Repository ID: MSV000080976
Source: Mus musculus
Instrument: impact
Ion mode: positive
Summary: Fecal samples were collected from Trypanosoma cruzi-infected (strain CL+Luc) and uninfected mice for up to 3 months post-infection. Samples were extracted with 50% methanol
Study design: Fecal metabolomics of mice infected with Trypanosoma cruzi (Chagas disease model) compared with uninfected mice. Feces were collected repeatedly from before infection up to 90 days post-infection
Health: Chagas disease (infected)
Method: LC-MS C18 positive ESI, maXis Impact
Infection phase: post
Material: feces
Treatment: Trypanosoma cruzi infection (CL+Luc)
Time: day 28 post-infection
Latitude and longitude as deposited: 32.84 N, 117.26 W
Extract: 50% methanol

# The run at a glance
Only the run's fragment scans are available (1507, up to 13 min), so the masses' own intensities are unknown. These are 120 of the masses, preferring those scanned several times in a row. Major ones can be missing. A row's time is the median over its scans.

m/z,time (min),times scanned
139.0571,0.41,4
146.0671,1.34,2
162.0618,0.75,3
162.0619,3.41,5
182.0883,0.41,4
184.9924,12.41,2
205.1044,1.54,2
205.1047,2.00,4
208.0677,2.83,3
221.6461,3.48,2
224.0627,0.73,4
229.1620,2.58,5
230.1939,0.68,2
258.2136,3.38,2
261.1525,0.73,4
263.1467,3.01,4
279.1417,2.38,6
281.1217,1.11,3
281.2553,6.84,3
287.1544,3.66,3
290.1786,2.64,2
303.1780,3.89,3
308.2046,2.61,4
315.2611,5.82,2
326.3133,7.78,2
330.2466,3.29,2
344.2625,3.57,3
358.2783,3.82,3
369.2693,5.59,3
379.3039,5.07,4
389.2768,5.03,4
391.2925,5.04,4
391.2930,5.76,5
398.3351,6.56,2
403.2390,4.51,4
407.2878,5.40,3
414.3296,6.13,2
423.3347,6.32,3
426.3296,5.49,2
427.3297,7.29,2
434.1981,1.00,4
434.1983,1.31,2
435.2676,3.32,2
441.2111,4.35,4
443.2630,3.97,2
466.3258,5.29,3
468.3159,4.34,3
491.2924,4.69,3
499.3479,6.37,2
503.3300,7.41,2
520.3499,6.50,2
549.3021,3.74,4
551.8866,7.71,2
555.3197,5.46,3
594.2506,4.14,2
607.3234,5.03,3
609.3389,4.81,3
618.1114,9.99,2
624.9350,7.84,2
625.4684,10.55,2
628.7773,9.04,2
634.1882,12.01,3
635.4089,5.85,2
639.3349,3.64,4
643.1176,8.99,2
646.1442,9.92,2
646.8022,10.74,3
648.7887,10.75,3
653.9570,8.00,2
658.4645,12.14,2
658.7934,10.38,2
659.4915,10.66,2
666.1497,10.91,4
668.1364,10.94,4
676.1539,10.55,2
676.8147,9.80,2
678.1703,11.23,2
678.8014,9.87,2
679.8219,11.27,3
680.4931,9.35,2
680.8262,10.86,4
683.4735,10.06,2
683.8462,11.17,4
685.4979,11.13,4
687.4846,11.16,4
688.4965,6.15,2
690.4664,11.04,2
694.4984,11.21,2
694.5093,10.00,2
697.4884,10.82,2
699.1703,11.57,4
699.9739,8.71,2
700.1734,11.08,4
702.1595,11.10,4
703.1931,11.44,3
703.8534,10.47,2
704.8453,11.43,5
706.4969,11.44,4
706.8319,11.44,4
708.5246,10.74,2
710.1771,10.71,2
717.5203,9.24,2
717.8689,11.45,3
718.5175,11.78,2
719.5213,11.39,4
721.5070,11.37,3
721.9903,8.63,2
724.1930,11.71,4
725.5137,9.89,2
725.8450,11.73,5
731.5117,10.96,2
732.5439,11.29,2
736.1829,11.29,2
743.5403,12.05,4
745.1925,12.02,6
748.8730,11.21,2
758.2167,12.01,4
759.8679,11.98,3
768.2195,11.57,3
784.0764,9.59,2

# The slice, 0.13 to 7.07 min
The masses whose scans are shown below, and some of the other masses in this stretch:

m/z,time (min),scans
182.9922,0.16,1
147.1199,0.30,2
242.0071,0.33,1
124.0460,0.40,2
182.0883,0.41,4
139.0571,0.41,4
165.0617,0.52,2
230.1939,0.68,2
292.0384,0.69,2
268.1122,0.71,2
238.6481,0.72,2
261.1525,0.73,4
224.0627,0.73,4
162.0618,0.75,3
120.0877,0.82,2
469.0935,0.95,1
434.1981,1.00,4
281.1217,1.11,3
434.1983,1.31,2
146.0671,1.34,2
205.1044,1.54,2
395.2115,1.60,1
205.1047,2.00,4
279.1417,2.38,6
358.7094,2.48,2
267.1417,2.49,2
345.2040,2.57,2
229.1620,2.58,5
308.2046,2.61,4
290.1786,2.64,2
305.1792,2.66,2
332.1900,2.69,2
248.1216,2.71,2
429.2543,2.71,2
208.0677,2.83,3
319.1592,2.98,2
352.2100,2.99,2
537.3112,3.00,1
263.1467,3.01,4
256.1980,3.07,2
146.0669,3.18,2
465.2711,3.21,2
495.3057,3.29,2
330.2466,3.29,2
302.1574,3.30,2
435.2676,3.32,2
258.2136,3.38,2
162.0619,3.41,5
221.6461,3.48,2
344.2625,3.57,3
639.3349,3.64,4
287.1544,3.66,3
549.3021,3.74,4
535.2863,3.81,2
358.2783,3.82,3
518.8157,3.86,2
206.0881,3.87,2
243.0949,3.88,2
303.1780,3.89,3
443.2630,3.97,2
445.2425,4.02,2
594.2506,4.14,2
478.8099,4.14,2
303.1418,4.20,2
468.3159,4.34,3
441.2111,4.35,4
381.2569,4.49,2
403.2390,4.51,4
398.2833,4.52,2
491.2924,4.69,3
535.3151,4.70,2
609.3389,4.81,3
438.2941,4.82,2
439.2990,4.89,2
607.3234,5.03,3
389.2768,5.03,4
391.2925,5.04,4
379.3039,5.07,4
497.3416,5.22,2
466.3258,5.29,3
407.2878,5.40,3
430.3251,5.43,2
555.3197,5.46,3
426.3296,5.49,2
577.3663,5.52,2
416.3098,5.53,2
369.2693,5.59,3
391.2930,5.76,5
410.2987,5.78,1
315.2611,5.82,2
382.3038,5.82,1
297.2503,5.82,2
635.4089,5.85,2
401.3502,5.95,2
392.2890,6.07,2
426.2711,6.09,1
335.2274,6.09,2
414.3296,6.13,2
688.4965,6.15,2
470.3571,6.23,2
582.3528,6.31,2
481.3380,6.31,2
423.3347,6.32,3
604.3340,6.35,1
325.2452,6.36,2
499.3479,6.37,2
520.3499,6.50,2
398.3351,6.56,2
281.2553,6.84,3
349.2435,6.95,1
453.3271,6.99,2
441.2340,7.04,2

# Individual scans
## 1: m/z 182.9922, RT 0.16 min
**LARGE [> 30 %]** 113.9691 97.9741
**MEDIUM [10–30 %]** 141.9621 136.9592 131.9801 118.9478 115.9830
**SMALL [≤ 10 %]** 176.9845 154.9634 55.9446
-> Likely inorganic or metal-containing ion. Estimated probability 0.80.

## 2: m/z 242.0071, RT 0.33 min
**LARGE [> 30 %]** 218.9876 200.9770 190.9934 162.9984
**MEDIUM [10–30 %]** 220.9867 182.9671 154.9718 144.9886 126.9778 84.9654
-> Likely inorganic or metal-containing ion. Estimated probability 0.80.

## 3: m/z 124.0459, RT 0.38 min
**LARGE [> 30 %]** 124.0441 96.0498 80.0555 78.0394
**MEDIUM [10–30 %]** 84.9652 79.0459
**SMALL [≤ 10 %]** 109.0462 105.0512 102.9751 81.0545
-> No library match. No formula scored well. Mass differences fit CO to 96.0498, CO2 to 80.0555, CH2O2 to 78.0394.

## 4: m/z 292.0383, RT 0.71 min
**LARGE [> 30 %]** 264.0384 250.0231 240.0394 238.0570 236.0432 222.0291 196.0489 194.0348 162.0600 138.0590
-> Likely metal adduct ion. Estimated probability 0.74.

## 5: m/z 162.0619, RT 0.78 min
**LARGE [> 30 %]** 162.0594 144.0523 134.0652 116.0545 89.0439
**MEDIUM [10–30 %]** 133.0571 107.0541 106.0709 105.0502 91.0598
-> Ion C6H12NO2S+, likely [M+H]+ of C6H11NO2S; structure open. Estimated probability 0.84.
Annotated peaks: m/z 162.0594 C6H12NO2S+ precursor | m/z 134.0652 C5H12NOS+ (CO lost) | m/z 116.0545 C5H10NS+ (CH2O2 lost) | m/z 107.0541 C4H11OS+ (C2HNO lost) | m/z 89.0439 C4H9S+ (C2H3NO2 lost)

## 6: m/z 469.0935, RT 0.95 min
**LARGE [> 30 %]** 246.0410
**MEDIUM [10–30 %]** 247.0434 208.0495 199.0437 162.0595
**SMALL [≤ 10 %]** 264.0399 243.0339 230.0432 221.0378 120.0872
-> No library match. Ranked ion formulas (unconfirmed): C19H21N2O10S+, score 0.20.

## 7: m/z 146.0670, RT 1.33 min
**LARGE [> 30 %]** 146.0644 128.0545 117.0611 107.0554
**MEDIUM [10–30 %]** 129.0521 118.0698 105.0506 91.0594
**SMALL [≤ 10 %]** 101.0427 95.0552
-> Ion C6H12NOS+, likely [M+H]+ of C6H11NOS; structure open. Estimated probability 0.86.
Annotated peaks: m/z 146.0644 C6H12NOS+ precursor | m/z 128.0545 C6H10NS+ (H2O lost) | m/z 118.0698 C5H12NS+ (CO lost) | m/z 101.0427 C5H9S+ (CH3NO lost) | m/z 91.0594 C4H11S+ (C2HNO lost)

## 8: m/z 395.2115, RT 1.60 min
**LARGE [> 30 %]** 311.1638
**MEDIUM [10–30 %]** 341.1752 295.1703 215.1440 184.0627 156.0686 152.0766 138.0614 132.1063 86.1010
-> Reads as calcium adduct ion (CaC15H37N3O4S+). Estimated probability 0.63.

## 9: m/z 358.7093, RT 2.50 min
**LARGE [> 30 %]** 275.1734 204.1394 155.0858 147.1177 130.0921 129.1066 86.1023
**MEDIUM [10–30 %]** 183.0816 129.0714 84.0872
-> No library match. No formula scored well. Small ions: 147.1177 C11H15+, 129.0714 C10H9+.

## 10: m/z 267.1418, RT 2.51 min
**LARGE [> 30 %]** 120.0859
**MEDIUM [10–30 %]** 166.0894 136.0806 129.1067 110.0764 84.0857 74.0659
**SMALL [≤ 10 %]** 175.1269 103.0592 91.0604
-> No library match. No formula scored well.

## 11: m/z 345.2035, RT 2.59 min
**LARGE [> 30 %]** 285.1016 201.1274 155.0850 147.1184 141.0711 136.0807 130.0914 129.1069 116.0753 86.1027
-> Tentative composition C16H29N2O6+. Another ion of the same compound would help confirm this.

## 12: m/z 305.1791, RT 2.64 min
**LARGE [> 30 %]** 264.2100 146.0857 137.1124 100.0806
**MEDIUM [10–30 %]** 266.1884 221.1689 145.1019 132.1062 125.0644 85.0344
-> Tentative composition C14H26NO6+. The selected precursor is its M+1 isotope peak.

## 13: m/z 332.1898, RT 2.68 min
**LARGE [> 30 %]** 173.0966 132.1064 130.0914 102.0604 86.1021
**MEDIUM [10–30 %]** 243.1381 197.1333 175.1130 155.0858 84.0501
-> Tentative composition C19H26NO4+. A better scan would help confirm this. Some main peaks are unassigned, so the spectrum may be mixed.

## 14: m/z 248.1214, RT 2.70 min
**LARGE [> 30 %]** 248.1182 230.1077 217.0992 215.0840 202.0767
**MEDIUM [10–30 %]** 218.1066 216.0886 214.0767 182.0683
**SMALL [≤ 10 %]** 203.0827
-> Likely metal adduct ion. Estimated probability 0.51.

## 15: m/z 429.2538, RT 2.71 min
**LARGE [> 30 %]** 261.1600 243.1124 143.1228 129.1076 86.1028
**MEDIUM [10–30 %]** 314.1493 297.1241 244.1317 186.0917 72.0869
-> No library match. No formula scored well.

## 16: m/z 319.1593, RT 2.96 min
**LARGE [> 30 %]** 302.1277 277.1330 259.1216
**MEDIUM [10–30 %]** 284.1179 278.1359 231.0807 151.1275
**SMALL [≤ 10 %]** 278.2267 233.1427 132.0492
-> Likely metal adduct ion. Estimated probability 0.55.

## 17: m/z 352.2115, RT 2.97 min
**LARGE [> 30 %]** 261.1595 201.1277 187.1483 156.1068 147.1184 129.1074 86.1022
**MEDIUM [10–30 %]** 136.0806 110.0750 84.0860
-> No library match. No formula scored well. Small ions: 147.1184 C11H15+.

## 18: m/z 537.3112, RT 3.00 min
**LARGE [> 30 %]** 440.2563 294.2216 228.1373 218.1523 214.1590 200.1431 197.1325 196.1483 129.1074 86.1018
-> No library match. No formula scored well.

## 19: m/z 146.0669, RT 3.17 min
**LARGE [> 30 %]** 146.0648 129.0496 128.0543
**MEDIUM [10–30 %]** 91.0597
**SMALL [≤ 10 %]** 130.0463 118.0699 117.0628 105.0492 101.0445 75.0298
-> Ion C6H12NOS+, likely [M+H]+ of C6H11NOS; structure open. Estimated probability 0.88.
Annotated peaks: m/z 146.0648 C6H12NOS+ precursor | m/z 128.0543 C6H10NS+ (H2O lost) | m/z 118.0699 C5H12NS+ (CO lost) | m/z 91.0597 C4H11S+ (C2HNO lost)

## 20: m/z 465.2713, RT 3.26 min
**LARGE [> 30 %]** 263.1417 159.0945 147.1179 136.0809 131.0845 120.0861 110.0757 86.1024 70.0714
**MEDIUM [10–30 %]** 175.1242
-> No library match. No formula scored well. Small ions: 147.1179 C11H15+.

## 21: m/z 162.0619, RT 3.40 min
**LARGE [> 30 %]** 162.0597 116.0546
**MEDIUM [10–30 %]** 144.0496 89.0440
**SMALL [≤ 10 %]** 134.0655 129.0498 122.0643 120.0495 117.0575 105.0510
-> Ion C6H12NO2S+, likely [M+H]+ of C6H11NO2S; structure open. Estimated probability 0.85.
Annotated peaks: m/z 162.0597 C6H12NO2S+ precursor | m/z 144.0496 C6H10NOS+ (H2O lost) | m/z 134.0655 C5H12NOS+ (CO lost) | m/z 120.0495 C4H10NOS+ (C2H2O lost) | m/z 116.0546 C5H10NS+ (CH2O2 lost) | m/z 89.0440 C4H9S+ (C2H3NO2 lost)

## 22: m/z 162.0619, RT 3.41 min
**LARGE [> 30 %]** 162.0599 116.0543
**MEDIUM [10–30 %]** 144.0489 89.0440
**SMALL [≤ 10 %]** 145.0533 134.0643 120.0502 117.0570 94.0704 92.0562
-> Ion C6H12NO2S+, likely [M+H]+ of C6H11NO2S; structure open. Estimated probability 0.85.
Annotated peaks: m/z 162.0599 C6H12NO2S+ precursor | m/z 144.0489 C6H10NOS+ (H2O lost) | m/z 134.0643 C5H12NOS+ (CO lost) | m/z 116.0543 C5H10NS+ (CH2O2 lost) | m/z 89.0440 C4H9S+ (C2H3NO2 lost)

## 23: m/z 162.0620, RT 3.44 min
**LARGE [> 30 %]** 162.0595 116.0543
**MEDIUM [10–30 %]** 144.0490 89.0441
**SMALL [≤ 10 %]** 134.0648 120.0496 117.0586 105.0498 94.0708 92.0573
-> Ion C6H12NO2S+, likely [M+H]+ of C6H11NO2S; structure open. Estimated probability 0.85.
Annotated peaks: m/z 162.0595 C6H12NO2S+ precursor | m/z 144.0490 C6H10NOS+ (H2O lost) | m/z 134.0648 C5H12NOS+ (CO lost) | m/z 120.0496 C4H10NOS+ (C2H2O lost) | m/z 116.0543 C5H10NS+ (CH2O2 lost)

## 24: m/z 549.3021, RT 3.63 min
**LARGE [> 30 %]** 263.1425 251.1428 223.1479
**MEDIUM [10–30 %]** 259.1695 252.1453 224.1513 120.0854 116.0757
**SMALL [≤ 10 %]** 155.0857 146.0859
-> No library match. Ranked ion formulas (unconfirmed): C29H45N2O6S+, score 0.14.

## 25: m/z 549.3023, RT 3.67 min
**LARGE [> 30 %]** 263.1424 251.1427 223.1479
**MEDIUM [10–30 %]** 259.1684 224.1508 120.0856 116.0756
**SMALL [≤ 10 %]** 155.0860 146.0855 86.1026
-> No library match. Ranked ion formulas (unconfirmed): C29H45N2O6S+, score 0.15.

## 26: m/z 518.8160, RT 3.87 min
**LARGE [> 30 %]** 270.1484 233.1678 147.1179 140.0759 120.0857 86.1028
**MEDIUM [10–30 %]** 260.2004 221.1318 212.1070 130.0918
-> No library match. No formula scored well. Small ions: 147.1179 C11H15+.

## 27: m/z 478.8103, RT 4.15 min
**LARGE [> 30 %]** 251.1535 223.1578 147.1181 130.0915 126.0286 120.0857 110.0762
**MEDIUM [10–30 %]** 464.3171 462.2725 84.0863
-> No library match. No formula scored well. Small ions: 147.1181 C11H15+.

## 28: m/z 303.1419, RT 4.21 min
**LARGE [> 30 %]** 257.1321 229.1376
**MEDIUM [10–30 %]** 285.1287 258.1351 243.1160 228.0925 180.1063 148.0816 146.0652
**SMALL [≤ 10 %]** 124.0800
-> Tentative composition C13H23N2O4S+. A better scan would help confirm this. Estimated probability 0.67.
Annotated peaks: m/z 285.1287 C13H21N2O3S+ (H2O lost) | m/z 257.1321 C12H21N2O2S+ (CH2O2 lost) | m/z 243.1160 C11H19N2O2S+ (C2H4O2 lost) | m/z 229.1376 C11H21N2OS+ (C2H2O3 lost) | m/z 180.1063 C7H18NO2S+ | m/z 146.0652 C6H12NOS+

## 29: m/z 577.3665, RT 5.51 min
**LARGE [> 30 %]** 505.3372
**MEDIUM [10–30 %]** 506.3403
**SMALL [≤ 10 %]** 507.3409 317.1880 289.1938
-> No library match. Ranked ion formulas (unconfirmed): C33H54O6P+, score 0.14.

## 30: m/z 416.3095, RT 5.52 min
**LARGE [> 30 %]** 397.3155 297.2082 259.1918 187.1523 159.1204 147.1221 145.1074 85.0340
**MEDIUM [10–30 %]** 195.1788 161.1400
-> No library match. No formula scored well. Small ions: 161.1400 C6H17N4O+.

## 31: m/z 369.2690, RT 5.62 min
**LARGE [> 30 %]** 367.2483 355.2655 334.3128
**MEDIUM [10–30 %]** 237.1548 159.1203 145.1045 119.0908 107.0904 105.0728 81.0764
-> Tentative composition C21H37O5+. A better scan would help confirm this.

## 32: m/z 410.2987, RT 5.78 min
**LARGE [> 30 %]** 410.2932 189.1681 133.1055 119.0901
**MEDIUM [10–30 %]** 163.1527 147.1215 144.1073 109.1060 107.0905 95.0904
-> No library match. No formula scored well.

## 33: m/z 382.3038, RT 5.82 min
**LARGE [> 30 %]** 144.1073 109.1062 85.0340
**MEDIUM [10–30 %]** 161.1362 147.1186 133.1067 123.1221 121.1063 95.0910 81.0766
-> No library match. No formula scored well. Small ions: 147.1186 C11H15+.

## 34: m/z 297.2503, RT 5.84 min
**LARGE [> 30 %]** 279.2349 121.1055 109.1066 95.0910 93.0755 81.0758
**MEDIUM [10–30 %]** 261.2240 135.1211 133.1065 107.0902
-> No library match. No formula scored well.

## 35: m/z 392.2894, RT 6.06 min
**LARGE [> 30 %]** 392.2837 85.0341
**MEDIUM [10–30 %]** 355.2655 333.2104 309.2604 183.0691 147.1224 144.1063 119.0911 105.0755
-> Tentative composition C24H39O4+. The selected precursor is its M+1 isotope peak.

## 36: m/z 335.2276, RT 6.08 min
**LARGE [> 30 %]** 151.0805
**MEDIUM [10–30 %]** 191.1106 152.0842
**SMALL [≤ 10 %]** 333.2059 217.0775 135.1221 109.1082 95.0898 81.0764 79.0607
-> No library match. Ranked ion formulas (unconfirmed): C17H35O4S+, score 0.11.

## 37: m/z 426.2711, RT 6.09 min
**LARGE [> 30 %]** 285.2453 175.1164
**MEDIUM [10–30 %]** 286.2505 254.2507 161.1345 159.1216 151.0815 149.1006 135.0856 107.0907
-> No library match. Ranked ion formulas (unconfirmed): C23H40NO4S+, score 0.13. Small ions: 161.1345 C12H17+.

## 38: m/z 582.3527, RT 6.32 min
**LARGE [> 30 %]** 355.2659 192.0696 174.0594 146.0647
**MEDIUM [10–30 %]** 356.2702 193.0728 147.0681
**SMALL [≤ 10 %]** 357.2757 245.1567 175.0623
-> Tentative composition C30H50N3O6S+. The selected precursor is its M+2 isotope peak. Estimated probability 0.56.

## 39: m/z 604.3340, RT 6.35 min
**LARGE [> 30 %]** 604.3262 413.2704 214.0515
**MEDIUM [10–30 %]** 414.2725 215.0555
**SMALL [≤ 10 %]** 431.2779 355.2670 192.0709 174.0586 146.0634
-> Tentative composition C34H47NNaO7+. Estimated probability 0.64.
Possible structures for C34H47NO7 [M+Na]+ (probability): CC(CCC(=O)O)C1CCC2C3C(O)CC4CC(OC(=O)CC5C(=O)Nc6ccccc65)CCC4(C)C3CC(O)C12C (in silico), p=23% | other, p=77%
Annotated peaks: m/z 604.3262 C34H47NNaO7+ precursor | m/z 355.2670 C24H35O2+ | m/z 214.0515 C12H8NO3+

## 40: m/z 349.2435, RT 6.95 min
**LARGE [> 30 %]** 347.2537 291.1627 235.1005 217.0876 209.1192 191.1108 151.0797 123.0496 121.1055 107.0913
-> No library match. Ranked ion formulas (unconfirmed): C18H37O4S+, score 0.14.

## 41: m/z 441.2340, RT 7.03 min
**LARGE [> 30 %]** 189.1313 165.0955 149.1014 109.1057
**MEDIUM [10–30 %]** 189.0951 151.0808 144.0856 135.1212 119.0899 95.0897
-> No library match. Ranked ion formulas (unconfirmed): C24H33N4O2S+, score 0.08.

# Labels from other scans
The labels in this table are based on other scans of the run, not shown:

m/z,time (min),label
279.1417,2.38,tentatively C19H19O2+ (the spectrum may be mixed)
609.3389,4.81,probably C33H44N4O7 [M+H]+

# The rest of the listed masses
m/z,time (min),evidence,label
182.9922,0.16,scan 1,probably an inorganic or metal-containing ion
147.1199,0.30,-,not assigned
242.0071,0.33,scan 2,probably an inorganic or metal-containing ion
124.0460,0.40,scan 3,not assigned
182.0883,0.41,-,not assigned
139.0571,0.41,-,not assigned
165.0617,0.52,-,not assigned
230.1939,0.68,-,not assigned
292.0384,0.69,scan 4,probably a metal adduct ion
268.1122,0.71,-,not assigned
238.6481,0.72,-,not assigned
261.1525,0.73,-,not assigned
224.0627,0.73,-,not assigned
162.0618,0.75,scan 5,probably C6H11NO2S [M+H]+
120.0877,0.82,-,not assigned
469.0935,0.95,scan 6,not assigned
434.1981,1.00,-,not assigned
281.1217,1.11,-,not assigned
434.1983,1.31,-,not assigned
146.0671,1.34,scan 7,probably C6H11NOS [M+H]+
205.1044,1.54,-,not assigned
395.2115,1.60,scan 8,probably a calcium adduct ion
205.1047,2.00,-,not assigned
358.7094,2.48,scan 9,not assigned
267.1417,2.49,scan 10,not assigned
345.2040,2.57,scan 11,tentatively C16H29N2O6+
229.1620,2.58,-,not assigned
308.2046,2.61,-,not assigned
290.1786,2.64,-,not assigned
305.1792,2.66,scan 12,perhaps an isotope peak of C14H26NO6+
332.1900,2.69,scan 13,tentatively C19H26NO4+ (the spectrum may be mixed)
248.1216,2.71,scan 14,probably a metal adduct ion
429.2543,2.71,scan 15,not assigned
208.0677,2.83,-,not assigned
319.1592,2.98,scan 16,probably a metal adduct ion
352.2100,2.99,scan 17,not assigned
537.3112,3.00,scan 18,not assigned
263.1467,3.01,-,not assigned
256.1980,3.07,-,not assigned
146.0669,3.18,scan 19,probably C6H11NOS [M+H]+
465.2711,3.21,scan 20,not assigned
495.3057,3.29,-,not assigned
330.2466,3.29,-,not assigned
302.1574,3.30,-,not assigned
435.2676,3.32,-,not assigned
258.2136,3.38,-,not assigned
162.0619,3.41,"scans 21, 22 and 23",probably C6H11NO2S [M+H]+
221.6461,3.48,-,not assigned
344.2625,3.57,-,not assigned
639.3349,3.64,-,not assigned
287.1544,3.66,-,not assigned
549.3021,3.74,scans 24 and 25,not assigned
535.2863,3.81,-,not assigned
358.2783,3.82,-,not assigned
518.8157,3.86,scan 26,not assigned
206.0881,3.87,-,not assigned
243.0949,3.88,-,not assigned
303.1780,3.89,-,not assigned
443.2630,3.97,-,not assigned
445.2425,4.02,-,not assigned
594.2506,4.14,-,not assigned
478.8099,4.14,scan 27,not assigned
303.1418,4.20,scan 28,tentatively C13H23N2O4S+
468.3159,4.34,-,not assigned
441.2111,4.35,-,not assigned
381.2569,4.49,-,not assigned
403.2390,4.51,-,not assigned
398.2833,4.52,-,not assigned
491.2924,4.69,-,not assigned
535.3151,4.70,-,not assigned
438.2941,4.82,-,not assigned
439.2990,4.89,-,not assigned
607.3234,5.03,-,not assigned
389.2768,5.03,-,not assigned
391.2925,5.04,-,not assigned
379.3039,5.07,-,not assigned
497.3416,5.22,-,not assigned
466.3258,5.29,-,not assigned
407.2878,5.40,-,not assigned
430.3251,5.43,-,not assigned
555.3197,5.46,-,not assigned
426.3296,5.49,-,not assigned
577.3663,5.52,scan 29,not assigned
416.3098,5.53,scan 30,not assigned
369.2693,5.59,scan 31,tentatively C21H37O5+
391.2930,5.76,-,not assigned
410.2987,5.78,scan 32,not assigned
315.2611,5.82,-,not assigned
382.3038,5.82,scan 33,not assigned
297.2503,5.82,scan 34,not assigned
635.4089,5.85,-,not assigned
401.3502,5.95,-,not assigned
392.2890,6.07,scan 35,perhaps an isotope peak of C24H39O4+
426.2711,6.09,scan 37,not assigned
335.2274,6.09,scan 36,not assigned
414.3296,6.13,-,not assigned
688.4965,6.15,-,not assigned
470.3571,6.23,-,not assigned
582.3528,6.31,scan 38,perhaps an isotope peak of C30H50N3O6S+
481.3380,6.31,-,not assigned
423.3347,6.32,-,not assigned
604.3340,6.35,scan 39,tentatively C34H47NNaO7+
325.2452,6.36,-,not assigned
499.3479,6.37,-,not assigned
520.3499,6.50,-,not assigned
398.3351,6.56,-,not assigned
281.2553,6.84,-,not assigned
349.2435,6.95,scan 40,not assigned
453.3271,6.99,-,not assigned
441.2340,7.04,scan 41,not assigned